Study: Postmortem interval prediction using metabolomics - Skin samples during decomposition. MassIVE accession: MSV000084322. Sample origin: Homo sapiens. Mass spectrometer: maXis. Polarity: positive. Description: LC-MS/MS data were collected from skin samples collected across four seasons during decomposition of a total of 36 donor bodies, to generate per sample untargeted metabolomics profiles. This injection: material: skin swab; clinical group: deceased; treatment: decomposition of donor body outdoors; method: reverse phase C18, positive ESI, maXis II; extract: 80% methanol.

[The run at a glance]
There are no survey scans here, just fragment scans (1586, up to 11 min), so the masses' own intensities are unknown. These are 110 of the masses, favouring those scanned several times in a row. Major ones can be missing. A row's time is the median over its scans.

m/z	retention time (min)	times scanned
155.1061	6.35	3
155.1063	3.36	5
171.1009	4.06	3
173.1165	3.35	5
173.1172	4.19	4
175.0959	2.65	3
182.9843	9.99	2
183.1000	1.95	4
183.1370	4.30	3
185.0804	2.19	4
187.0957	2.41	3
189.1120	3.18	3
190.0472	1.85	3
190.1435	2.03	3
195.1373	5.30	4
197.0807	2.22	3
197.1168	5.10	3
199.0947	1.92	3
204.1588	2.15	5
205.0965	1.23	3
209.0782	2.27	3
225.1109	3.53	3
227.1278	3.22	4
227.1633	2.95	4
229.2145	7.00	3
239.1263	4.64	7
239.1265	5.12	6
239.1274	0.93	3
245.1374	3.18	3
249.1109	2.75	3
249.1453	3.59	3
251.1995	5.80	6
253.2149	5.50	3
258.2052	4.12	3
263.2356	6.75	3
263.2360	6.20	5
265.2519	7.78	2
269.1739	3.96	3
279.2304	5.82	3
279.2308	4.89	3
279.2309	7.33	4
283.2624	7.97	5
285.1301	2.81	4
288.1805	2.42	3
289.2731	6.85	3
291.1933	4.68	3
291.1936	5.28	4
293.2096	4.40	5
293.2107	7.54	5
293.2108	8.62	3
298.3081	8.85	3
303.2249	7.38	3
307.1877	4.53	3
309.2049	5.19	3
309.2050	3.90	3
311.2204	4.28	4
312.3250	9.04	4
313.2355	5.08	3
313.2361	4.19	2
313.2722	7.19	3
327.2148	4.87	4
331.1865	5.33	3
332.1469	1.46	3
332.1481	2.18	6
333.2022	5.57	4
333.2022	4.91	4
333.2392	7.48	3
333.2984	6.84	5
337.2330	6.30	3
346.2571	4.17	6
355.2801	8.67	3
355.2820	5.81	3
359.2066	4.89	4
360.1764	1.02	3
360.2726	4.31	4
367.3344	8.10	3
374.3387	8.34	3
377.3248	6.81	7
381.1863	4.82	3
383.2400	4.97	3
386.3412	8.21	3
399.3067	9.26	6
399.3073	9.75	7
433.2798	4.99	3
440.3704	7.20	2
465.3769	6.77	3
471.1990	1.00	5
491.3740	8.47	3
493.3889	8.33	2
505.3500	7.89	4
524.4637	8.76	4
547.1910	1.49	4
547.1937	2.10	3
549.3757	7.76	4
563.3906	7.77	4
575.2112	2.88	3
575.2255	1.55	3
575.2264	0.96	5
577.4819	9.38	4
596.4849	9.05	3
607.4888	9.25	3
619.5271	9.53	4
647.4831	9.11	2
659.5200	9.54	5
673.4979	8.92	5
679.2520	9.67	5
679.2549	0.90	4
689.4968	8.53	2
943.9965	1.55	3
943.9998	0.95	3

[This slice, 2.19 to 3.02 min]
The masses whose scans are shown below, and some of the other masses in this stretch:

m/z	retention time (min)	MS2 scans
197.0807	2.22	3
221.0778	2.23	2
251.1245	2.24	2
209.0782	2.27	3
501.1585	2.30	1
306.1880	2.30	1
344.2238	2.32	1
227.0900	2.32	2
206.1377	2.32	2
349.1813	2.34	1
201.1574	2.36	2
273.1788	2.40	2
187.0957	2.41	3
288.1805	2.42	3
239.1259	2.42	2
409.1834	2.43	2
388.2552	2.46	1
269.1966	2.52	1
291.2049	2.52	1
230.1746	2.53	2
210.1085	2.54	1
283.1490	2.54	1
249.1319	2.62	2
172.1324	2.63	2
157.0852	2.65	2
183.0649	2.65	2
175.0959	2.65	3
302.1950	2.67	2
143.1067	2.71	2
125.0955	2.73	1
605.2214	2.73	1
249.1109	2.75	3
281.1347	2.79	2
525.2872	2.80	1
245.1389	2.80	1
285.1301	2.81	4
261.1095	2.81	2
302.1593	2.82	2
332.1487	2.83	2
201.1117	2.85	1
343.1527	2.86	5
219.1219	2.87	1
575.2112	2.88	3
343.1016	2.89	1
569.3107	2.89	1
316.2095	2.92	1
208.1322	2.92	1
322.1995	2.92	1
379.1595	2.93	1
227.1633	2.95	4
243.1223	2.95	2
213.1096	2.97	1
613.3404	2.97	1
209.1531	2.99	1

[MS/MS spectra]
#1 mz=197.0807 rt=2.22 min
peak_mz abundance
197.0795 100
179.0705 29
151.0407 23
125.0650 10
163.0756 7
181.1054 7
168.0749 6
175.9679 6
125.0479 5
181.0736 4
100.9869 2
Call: Composition C10H13O4+; not identified further.
Peak assignments: 100.9869 C3HO4+ (C7H12 lost); 151.0407 C8H7O3+ (C2H6O lost); 179.0705 C10H11O3+ (H2O lost); 197.0795 C10H13O4+ precursor
Candidates for C10H12O4 [M+H]+, with the chance of each: beta-Hydroxypropiovanillone, COc1cc(C(=O)CCO)ccc1O, p=21%; 5-(1-hydroxypropan-2-yl)-1,3-benzodioxol-4-ol, CC(CO)c1ccc2c(c1O)OCO2, p=6%; 7-(2-hydroxyethyl)-2,3-dihydro-1,4-benzodioxin-6-ol, OCCc1cc2c(cc1O)OCCO2, p=5%; other, p=68%

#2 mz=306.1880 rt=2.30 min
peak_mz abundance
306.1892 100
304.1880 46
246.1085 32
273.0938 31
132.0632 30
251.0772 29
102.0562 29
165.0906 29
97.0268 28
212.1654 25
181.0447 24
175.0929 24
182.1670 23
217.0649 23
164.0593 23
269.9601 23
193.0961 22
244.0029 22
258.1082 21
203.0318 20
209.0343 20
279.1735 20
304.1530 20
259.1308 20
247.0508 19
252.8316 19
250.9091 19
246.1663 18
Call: Mass differences fit C2H4O2 to 246.1663. By mass alone: 102.0562 C4H8NO2+.

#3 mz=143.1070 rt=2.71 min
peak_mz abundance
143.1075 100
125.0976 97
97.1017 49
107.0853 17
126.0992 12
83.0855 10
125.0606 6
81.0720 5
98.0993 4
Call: Ion C8H15O2+, likely [M+H]+ of C8H14O2; structure open. Likely class: Lactones.
Peak assignments: 83.0855 C6H11+ (C2H4O2 lost); 97.1017 C7H13+ (CH2O2 lost); 107.0853 C8H11+ (2 H2O lost); 125.0976 C8H13O+ (H2O lost); 143.1075 C8H15O2+ precursor
Candidates for C8H14O2 [M+H]+, with the chance of each: CCCC1CCCC(=O)O1, p=29%; gamma-Octanolactone, CCCCC1CCC(=O)O1, p=12%; other, p=59%

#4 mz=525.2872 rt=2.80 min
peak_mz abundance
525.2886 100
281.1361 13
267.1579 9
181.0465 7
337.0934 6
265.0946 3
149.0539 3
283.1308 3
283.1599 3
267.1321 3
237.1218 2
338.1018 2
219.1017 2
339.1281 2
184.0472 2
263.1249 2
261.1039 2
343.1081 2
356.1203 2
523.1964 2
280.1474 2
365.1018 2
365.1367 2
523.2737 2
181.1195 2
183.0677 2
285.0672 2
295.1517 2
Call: Best ion formula, uncertain: C22H46NaO12+. Another ion of the same compound would help confirm this.

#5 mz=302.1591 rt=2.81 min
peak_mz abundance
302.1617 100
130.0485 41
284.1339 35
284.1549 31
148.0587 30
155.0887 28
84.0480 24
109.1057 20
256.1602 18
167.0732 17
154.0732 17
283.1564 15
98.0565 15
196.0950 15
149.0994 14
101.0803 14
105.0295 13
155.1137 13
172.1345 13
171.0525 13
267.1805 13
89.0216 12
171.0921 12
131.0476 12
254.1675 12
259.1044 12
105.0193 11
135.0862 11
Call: Composition C14H24NO6+; not identified further. This scan alone may not settle the call.

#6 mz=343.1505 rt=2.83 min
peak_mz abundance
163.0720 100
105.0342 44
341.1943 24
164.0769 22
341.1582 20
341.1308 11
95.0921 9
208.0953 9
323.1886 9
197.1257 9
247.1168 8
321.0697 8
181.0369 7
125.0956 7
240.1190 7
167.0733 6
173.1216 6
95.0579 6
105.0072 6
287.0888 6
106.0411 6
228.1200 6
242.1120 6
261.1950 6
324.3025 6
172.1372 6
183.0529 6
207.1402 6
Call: Best ion formula, uncertain: C20H23O5+. Much of the strong signal is not assigned to this ion.

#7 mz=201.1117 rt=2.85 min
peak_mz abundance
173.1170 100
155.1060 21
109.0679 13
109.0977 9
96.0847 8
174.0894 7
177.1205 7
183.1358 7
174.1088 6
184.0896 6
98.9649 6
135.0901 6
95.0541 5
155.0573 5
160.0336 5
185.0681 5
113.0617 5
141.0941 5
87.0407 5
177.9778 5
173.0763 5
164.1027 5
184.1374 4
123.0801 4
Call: Best ion formula, uncertain: C10H17O4+.
Peak assignments: 123.0801 C8H11O+ (C2H6O3 lost); 155.1060 C9H15O2+ (CH2O2 lost); 173.1170 C9H17O3+ (CO lost)
Candidates for C10H16O4 [M+H]+, with the chance of each: Camphoric acid, CC1(C(=O)O)CCC(C(=O)O)C1(C)C, p=6%; 2-methyl-3-pent-3-enylbutanedioic acid, CC=CCCC(C(=O)O)C(C)C(=O)O, p=4%; other, p=90%

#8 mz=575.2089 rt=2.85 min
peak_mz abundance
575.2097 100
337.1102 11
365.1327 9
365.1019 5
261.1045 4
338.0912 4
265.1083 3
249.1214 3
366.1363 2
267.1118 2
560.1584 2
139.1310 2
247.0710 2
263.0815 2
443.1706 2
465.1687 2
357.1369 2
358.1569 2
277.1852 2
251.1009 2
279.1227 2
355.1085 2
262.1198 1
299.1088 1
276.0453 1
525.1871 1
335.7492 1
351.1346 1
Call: Best ion formula, uncertain: C27H36NaO12+. This scan alone may not settle the call.
Peak assignments: 247.0710 C15H12NaO2+; 265.1083 C14H17O5+; 365.1327 C20H22NaO5+; 465.1687 C21H30NaO10+; 575.2097 C27H36NaO12+ precursor

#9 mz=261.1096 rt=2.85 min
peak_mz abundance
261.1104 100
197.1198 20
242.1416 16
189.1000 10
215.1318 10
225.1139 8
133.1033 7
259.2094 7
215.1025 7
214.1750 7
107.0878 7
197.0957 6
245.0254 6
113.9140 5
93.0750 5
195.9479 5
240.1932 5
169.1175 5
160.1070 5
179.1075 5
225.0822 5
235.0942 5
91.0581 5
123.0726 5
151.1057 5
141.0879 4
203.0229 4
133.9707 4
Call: Best ion formula, uncertain: C13H18NaO4+. Another ion of the same compound would help confirm this.

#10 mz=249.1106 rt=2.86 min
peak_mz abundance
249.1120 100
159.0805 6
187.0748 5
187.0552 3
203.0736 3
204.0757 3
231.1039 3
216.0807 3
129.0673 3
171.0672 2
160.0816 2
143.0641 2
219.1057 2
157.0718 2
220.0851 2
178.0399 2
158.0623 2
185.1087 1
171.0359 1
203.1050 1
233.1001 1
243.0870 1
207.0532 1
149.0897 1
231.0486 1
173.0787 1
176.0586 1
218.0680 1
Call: Best ion formula, uncertain: C14H17O4+.

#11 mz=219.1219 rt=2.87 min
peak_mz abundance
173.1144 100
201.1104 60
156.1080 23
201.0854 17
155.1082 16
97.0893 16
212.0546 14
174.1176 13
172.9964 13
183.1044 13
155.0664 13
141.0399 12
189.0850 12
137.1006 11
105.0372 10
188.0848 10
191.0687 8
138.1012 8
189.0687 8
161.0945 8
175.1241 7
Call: Composition C10H19O5+; not identified further. This scan alone may not settle the call.

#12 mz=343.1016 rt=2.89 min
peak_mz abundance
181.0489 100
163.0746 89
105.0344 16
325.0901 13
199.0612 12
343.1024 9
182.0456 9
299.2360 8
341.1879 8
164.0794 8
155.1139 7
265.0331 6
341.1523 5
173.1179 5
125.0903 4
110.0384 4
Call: Best ion formula, uncertain: C15H19O9+.
Peak assignments: 105.0344 C7H5O+; 163.0746 C10H11O2+; 181.0489 C9H9O4+; 199.0612 C9H11O5+; 265.0331 C12H9O7+; 325.0901 C15H17O8+ (H2O lost); 343.1024 C15H19O9+ precursor

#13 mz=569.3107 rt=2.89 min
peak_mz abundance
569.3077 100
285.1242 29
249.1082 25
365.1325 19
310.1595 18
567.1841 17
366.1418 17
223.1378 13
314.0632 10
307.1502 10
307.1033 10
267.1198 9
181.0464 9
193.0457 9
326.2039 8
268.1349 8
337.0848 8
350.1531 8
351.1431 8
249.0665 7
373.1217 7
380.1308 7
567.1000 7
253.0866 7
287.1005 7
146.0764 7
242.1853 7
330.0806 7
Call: [M+Na]+ of C24H50O13; best candidate, uncertain: dodecaethylene glycol, OCCOCCOCCOCCOCCOCCOCCOCCOCCOCCOCCOCCO. Another ion of the same compound would help confirm this.
Peak assignments: 253.0866 C16H13O3+; 287.1005 C9H19O10+; 365.1325 C11H25O13+

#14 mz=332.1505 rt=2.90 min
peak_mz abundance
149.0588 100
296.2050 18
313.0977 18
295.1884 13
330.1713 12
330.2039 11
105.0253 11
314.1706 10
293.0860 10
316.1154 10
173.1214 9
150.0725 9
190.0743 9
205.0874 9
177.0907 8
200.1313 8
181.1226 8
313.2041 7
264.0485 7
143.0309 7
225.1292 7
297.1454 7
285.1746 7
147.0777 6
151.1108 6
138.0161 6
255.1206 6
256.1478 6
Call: Composition C18H22NO5+; not identified further. This scan alone may not settle the call.

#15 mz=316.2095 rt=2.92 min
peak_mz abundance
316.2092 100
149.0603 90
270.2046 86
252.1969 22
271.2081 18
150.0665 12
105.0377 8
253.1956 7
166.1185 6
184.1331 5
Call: Best ion formula, uncertain: C16H30NO5+.
Peak assignments: 149.0603 C9H9O2+; 184.1331 C10H18NO2+; 252.1969 C15H26NO2+ (CH2O2 + H2O lost); 270.2046 C15H28NO3+ (CH2O2 lost); 316.2092 C16H30NO5+ precursor

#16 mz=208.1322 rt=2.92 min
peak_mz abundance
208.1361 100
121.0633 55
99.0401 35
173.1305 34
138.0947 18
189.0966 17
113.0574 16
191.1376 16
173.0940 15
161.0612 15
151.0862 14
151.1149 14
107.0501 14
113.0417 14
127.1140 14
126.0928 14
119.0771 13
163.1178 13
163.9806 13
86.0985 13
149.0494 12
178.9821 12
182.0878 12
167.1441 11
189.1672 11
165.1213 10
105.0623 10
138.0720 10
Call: By mass alone: 126.0928 C7H12NO+.

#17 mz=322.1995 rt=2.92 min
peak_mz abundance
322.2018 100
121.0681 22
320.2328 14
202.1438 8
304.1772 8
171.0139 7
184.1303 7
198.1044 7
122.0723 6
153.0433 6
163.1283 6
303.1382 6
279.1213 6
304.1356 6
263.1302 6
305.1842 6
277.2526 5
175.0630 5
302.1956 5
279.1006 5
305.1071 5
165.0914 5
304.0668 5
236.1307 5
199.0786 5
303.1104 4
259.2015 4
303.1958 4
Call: Best ion formula, uncertain: C18H28NO4+. This scan alone may not settle the call.

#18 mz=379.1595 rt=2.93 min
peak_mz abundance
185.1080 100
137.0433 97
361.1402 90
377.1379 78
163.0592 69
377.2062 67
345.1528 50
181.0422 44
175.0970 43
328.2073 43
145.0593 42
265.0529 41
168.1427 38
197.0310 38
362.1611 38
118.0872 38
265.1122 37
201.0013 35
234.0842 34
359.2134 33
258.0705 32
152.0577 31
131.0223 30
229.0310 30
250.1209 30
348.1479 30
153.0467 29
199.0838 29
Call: Mass differences fit C5H7NO3 to 250.1209. By mass alone: 145.0593 C5H9N2O3+, 118.0872 C5H12NO2+.

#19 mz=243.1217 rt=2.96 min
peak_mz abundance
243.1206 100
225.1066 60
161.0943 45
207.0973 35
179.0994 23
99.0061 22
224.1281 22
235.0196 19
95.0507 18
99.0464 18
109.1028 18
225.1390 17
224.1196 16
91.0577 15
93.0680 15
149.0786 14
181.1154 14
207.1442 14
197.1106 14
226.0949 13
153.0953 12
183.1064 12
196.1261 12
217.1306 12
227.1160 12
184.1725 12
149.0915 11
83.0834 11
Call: Best ion formula, uncertain: C12H19O5+. This scan alone may not settle the call. Much of the strong signal is not assigned to this ion.

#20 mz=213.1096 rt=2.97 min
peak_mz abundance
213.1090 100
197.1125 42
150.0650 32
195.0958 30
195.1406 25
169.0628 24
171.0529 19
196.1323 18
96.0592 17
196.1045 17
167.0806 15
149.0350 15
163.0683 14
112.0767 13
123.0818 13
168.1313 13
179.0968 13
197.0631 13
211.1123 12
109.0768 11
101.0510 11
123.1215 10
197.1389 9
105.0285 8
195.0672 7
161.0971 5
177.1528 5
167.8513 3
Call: By mass alone: 109.0768 C6H9N2+. Formula candidates: C6H17N2O6+, score 0.17.

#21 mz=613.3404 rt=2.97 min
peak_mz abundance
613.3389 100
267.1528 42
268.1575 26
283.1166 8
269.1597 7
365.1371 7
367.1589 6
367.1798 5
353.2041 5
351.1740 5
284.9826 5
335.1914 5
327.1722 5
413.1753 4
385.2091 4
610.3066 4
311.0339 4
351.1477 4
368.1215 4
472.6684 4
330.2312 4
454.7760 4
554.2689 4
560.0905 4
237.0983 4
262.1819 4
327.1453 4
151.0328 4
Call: Composition C26H54NaO14+; not identified further. Another ion of the same compound would help confirm this.

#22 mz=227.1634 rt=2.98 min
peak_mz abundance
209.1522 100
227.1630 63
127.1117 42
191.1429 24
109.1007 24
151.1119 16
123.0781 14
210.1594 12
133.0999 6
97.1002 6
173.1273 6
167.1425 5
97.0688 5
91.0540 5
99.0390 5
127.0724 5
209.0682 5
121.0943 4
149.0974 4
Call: Composition C13H23O3+; not identified further.
Peak assignments: 91.0540 C7H7+; 97.1002 C7H13+; 109.1007 C8H13+; 127.1117 C8H15O+; 133.0999 C10H13+; 149.0974 C10H13O+; 151.1119 C10H15O+ (C3H8O2 lost); 167.1425 C11H19O+ (C2H4O2 lost); 191.1429 C13H19O+ (2 H2O lost); 209.1522 C13H21O2+ (H2O lost); 227.1630 C13H23O3+ precursor

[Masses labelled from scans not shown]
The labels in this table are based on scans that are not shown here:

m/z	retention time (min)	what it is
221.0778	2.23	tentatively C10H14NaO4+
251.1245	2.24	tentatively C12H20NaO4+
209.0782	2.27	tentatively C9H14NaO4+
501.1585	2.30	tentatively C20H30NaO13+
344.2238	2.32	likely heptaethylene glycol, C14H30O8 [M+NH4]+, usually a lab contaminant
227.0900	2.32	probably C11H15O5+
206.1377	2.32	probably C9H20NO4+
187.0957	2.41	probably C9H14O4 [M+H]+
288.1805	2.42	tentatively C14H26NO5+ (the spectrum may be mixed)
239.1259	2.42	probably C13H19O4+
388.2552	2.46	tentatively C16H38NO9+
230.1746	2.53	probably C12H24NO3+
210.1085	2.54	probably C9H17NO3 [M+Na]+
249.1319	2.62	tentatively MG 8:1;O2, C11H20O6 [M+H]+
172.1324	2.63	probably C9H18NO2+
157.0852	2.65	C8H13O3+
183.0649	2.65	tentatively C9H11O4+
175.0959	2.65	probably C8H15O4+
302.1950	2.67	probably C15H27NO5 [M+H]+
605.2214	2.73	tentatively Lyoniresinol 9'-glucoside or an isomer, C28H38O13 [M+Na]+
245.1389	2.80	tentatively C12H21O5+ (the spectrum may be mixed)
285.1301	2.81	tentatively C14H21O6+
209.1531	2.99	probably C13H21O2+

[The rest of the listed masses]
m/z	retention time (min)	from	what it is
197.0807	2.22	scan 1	C10H13O4+
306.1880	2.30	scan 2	unlabelled
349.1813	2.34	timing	probably [M+Na]+ of the molecule that gives 344.2238 (likely heptaethylene glycol), usually a lab contaminant
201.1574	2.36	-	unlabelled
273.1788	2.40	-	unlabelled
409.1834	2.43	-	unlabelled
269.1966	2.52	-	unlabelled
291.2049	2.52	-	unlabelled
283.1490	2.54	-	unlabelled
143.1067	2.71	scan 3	probably C8H14O2 [M+H]+
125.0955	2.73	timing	probably [M+H-H2O]+ of the molecule that gives 143.1067 (C8H14O2)
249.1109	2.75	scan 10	tentatively C14H17O4+
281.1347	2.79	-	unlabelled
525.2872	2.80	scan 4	tentatively C22H46NaO12+
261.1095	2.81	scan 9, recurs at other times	tentatively C13H18NaO4+ (perhaps background, or a peak's tail)
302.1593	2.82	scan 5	probably C14H24NO6+
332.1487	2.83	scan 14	probably C18H22NO5+
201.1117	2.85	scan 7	tentatively C10H17O4+
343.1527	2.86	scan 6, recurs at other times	tentatively C20H23O5+ (the spectrum may be mixed) (perhaps background, or a peak's tail)
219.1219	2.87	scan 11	probably C10H19O5+
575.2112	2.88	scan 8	tentatively C27H36NaO12+
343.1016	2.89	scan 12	tentatively C15H19O9+
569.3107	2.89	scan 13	tentatively dodecaethylene glycol, C24H50O13 [M+Na]+, usually a lab contaminant
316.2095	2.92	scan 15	tentatively C16H30NO5+
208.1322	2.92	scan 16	unlabelled
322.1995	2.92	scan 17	tentatively C18H28NO4+
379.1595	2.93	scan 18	unlabelled
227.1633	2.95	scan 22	C13H23O3+
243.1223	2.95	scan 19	tentatively C12H19O5+ (the spectrum may be mixed)
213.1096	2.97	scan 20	unlabelled
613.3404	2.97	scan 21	probably C26H54NaO14+

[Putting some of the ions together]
- At 2.32 min, 2 masses probably come from one molecule, likely heptaethylene glycol (C14H30O8), usually a lab contaminant: 344.2238 [M+NH4]+ and 349.1813 [M+Na]+.
- At 2.71 min, 2 masses probably come from one molecule, C8H14O2: 143.1067 [M+H]+ and 125.0955 [M+H-H2O]+.